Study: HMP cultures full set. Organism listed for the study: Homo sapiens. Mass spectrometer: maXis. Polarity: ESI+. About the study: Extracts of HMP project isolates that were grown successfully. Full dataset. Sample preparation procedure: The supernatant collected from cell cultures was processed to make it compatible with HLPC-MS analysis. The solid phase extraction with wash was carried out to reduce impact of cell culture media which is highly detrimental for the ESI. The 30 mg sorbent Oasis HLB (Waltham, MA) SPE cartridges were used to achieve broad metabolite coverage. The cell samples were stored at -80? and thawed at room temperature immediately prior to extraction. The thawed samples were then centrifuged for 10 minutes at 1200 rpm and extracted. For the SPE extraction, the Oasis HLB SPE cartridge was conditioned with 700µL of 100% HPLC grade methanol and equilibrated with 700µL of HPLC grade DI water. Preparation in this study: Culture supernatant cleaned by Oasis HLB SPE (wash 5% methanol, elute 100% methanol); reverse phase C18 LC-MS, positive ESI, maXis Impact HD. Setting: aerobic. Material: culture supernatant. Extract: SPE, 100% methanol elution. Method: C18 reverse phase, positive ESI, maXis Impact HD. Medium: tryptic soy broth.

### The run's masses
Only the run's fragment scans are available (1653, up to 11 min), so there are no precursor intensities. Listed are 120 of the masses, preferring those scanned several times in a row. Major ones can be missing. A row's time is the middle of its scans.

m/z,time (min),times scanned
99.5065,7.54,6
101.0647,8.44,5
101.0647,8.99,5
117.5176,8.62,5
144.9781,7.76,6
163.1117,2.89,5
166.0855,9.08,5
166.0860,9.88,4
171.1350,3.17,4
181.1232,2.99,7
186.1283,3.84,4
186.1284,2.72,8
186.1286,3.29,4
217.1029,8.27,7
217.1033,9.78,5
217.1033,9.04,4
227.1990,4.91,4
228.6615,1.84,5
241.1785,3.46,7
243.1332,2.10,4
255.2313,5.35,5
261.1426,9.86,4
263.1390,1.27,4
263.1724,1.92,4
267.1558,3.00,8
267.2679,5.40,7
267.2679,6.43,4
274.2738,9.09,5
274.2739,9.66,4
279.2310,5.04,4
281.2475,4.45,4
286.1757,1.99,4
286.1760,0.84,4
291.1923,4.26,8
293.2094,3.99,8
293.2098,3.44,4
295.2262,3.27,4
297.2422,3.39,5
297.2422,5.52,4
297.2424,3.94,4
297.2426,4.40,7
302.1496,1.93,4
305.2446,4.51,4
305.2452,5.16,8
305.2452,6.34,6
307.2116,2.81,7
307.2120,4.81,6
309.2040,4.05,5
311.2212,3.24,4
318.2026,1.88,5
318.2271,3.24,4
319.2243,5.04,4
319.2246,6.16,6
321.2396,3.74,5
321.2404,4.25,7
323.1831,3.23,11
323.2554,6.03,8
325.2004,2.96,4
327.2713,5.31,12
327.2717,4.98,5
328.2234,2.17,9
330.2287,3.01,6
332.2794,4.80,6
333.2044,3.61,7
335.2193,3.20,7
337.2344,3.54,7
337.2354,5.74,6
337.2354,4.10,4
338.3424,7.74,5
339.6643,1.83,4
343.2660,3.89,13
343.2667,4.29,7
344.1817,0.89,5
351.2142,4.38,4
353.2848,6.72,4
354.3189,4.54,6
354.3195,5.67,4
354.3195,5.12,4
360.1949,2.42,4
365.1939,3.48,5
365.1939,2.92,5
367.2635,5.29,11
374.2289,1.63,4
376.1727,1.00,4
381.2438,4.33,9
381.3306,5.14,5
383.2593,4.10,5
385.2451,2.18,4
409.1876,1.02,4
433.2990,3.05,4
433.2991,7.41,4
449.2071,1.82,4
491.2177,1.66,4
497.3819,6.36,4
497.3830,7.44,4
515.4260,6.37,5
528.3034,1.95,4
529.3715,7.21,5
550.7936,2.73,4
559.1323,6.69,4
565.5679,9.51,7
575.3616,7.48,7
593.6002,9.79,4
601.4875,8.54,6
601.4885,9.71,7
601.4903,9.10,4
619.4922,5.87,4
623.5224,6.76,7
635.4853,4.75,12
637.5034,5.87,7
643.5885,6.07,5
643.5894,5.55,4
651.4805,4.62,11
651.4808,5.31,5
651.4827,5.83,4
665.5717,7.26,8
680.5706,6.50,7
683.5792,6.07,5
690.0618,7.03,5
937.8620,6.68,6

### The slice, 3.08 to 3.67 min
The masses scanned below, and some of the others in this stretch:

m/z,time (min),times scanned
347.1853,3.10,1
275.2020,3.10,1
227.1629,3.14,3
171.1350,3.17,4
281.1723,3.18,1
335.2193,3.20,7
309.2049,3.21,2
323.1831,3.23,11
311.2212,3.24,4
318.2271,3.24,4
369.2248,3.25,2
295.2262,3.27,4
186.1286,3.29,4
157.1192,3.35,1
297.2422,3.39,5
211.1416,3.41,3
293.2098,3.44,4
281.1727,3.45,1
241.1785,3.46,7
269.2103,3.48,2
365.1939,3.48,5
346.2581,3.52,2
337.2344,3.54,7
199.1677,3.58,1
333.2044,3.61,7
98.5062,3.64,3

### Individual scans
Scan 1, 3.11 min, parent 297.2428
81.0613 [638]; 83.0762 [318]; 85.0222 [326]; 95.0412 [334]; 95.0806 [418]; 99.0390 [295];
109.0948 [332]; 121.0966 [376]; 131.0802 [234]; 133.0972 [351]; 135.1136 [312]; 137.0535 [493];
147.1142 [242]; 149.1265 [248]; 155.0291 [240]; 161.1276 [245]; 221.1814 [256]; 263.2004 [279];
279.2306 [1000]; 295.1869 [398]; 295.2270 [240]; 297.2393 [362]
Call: Ion formula C18H33O3+; adduct and structure open. Much of the strong signal is not assigned to this ion.

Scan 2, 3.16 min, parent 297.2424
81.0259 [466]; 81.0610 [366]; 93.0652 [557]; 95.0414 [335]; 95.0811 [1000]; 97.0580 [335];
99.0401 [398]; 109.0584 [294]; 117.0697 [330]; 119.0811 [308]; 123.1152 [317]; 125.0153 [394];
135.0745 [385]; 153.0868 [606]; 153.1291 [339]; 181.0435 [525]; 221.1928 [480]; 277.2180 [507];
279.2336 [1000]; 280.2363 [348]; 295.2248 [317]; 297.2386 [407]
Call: Ion formula C18H33O3+; adduct and structure open. Much of the strong signal is not assigned to this ion.

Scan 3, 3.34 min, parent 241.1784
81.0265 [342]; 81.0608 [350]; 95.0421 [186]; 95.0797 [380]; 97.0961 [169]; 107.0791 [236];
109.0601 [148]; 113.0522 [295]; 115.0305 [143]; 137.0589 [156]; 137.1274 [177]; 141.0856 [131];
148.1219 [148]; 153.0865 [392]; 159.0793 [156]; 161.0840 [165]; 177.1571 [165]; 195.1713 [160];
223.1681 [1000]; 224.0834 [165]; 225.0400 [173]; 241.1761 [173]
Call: Mass differences fit H2O to 223.1681, CH2O2 to 195.1713.

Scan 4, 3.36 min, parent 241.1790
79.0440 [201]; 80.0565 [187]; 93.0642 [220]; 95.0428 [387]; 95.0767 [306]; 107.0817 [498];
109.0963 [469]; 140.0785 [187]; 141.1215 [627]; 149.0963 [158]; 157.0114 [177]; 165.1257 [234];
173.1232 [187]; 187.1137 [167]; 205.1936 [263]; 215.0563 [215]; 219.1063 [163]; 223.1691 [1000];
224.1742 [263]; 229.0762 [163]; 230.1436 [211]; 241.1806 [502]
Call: Best ion formula, uncertain: C14H25O3+. Much of the strong signal is not assigned to this ion.

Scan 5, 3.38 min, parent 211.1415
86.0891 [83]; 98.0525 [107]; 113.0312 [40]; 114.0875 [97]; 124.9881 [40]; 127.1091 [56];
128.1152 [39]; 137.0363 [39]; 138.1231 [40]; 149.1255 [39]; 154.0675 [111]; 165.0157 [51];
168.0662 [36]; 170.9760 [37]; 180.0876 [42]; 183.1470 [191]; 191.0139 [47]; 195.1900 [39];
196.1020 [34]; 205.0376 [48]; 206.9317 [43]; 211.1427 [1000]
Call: Mass differences fit CO to 183.1470.

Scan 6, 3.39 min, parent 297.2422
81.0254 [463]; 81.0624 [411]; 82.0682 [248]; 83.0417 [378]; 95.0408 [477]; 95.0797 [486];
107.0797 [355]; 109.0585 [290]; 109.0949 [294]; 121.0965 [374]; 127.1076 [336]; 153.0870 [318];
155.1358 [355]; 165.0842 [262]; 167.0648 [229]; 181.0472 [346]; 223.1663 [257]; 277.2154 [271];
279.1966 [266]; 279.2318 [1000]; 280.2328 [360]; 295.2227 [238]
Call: Ion formula C18H33O3+; adduct and structure open. Much of the strong signal is not assigned to this ion.

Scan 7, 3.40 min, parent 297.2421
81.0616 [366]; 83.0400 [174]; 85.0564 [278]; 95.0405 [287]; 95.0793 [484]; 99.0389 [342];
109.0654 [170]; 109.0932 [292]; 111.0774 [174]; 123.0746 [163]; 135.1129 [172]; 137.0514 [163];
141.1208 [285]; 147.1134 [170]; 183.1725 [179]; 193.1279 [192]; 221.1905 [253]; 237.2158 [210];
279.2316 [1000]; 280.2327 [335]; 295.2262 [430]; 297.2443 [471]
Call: Ion formula C18H33O3+; adduct and structure open. Much of the strong signal is not assigned to this ion.

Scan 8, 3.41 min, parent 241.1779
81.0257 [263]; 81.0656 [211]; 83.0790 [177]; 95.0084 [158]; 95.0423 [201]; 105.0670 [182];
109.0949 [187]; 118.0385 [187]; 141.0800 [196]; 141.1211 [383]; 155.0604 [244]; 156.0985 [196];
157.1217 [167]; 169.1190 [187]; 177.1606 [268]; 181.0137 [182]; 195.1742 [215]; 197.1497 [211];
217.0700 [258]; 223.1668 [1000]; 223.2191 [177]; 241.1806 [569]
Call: Best ion formula, uncertain: C14H25O3+. This spectrum alone may not be enough to confirm it. Much of the strong signal is not assigned to this ion.

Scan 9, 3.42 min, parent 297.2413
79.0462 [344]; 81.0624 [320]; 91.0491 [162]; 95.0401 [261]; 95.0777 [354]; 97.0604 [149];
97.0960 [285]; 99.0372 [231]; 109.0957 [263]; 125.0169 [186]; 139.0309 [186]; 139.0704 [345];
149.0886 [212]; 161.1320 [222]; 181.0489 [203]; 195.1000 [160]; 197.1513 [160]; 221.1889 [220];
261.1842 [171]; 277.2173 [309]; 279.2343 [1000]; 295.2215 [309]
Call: Best ion formula, uncertain: C18H33O3+. Much of the strong signal is not assigned to this ion.

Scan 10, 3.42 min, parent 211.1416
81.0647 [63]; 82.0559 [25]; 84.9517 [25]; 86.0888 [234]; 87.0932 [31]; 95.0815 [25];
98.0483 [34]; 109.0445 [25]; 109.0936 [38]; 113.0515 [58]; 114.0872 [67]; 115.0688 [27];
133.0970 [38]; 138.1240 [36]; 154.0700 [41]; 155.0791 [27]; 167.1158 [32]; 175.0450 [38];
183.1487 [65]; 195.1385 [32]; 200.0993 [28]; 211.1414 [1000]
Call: Mass differences fit C4H8 to 155.0791.

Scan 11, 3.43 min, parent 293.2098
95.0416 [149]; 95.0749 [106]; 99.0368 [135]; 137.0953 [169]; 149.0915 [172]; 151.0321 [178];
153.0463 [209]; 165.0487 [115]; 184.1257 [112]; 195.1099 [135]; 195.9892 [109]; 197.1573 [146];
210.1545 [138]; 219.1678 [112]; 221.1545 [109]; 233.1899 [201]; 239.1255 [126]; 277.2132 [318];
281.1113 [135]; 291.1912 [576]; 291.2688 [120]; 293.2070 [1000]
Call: Unassigned.

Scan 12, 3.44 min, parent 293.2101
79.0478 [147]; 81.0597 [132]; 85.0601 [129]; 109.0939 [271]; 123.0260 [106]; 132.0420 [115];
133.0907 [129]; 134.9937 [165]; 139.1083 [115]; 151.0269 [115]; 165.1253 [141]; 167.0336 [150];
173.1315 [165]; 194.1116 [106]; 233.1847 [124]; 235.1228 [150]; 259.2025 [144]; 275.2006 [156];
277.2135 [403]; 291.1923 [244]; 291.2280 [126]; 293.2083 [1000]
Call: Unassigned.

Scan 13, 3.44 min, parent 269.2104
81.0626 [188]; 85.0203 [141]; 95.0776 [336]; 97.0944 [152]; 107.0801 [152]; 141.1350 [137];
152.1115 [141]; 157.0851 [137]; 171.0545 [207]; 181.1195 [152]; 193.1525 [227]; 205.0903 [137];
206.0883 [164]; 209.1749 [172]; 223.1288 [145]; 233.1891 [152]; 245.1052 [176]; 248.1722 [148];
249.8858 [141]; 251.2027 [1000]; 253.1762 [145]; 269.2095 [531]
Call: Best ion formula, uncertain: C16H29O3+. Much of the strong signal is not assigned to this ion.

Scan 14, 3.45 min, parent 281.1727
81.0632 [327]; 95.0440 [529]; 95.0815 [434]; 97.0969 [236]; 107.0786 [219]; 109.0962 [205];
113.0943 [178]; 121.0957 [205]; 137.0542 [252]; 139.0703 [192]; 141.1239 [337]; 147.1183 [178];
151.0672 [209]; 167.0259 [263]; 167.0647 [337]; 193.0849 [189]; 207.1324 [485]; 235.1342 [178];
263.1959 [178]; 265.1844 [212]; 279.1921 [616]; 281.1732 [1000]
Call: Best ion formula, uncertain: C16H25O4+. This spectrum alone may not be enough to confirm it. Much of the strong signal is not assigned to this ion.

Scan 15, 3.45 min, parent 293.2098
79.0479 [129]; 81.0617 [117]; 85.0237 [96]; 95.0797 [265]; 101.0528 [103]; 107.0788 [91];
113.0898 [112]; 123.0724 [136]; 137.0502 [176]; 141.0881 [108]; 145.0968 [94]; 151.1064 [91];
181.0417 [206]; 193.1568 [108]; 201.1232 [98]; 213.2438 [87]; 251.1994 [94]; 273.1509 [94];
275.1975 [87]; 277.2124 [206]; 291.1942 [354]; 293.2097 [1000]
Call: Mass differences fit H2O to 275.1975, C2H2O to 251.1994, HPO3 to 213.2438.

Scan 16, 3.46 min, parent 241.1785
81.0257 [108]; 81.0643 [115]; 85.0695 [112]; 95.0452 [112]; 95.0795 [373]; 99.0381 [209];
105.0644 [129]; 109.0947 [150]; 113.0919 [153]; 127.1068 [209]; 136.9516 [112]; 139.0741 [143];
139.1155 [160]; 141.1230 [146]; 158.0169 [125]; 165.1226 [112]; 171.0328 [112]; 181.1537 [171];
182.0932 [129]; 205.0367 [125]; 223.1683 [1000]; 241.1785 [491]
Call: Mass differences fit H2O to 223.1683.

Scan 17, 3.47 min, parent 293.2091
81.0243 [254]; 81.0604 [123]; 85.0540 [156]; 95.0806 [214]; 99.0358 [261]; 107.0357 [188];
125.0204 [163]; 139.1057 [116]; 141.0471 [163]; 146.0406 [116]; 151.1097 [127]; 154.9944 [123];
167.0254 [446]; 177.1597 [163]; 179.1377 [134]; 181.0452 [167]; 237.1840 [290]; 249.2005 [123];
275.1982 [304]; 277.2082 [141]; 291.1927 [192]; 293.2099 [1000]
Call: Best ion formula, uncertain: C16H30NaO3+. This ion alone may not settle the call. Much of the strong signal is not assigned to this ion.

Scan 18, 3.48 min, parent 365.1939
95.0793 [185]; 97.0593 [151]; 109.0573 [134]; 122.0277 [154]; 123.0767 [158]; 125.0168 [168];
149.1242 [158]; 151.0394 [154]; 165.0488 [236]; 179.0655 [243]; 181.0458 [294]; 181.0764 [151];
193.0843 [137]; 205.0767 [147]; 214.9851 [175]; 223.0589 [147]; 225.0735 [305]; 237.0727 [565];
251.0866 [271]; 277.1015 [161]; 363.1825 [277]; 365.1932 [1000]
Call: Best ion formula, uncertain: C18H30NaO6+. Much of the strong signal is not assigned to this ion.

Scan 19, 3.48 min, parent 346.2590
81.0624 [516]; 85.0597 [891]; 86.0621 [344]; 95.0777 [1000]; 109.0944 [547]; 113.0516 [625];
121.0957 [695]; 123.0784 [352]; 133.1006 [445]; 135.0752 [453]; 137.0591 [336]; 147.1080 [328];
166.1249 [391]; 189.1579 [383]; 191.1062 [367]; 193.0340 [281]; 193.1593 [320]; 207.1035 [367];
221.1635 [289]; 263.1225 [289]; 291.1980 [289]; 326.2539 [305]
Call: Best ion formula, uncertain: C18H36NO5+. This spectrum alone may not be enough to confirm it. Much of the strong signal is not assigned to this ion.

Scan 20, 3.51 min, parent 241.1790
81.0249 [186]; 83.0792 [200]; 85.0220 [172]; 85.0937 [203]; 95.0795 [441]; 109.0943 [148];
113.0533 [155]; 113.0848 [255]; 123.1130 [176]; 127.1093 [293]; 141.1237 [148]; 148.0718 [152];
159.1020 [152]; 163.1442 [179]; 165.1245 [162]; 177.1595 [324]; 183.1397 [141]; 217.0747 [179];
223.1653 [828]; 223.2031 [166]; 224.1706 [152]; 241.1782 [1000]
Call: Best ion formula, uncertain: C14H25O3+. This spectrum alone may not be enough to confirm it. Much of the strong signal is not assigned to this ion.

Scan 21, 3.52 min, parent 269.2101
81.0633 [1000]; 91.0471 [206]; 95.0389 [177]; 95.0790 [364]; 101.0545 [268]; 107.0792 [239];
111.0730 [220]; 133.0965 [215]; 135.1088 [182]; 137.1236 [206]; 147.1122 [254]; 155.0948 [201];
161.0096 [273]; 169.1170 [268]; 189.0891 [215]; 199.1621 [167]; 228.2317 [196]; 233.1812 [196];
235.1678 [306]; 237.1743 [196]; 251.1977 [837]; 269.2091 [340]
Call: Best ion formula, uncertain: C16H29O3+. This scan alone may not settle the call. Much of the strong signal is not assigned to this ion.

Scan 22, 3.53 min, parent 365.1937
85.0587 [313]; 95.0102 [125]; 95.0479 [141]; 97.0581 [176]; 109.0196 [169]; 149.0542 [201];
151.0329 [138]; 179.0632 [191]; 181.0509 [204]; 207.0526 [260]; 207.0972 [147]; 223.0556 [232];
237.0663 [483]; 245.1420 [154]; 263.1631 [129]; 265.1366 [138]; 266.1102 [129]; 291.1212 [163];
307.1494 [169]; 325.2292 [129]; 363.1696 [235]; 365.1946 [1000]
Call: Best ion formula, uncertain: C18H30NaO6+. This spectrum alone may not be enough to confirm it. Much of the strong signal is not assigned to this ion.

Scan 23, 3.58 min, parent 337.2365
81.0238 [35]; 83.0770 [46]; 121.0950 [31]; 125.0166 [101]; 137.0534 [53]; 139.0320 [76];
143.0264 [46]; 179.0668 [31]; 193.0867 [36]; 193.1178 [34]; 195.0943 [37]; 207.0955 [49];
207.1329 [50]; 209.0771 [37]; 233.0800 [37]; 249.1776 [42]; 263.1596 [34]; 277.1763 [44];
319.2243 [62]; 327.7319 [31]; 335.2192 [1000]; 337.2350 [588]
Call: Ranked ion formulas (unconfirmed): C20H33O4+ 0.61.

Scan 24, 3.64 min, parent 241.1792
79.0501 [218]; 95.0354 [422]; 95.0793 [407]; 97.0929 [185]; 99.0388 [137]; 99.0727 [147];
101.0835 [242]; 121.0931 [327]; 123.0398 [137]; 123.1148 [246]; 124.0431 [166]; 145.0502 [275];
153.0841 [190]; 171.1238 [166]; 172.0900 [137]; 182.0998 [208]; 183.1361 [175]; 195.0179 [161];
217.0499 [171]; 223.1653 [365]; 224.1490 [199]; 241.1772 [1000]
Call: Best ion formula, uncertain: C14H25O3+. This spectrum alone may not be enough to confirm it. Much of the strong signal is not assigned to this ion.

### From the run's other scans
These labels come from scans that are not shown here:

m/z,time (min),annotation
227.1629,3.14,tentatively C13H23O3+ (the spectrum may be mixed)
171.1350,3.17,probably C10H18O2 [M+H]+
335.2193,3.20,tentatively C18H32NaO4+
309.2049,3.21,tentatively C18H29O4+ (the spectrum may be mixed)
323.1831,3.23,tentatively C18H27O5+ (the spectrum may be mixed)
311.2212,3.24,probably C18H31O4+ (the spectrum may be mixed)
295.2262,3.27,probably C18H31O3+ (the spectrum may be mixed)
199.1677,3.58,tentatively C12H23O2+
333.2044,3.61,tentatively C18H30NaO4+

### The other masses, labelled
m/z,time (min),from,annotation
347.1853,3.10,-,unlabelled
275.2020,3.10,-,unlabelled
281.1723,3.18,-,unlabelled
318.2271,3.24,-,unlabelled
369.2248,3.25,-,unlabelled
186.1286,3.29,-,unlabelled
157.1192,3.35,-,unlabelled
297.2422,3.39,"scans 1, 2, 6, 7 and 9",probably C18H33O3+ (the spectrum may be mixed)
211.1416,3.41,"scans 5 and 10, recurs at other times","unlabelled (perhaps background, or a peak's tail)"
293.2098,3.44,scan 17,tentatively C16H30NaO3+ (the spectrum may be mixed)
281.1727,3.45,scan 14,tentatively C16H25O4+ (the spectrum may be mixed)
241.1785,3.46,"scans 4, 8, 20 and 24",tentatively C14H25O3+ (the spectrum may be mixed)
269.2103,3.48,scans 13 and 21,tentatively C16H29O3+ (the spectrum may be mixed)
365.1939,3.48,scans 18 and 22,tentatively C18H30NaO6+ (the spectrum may be mixed)
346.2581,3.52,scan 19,tentatively C18H36NO5+ (the spectrum may be mixed)
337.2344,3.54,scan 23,unlabelled
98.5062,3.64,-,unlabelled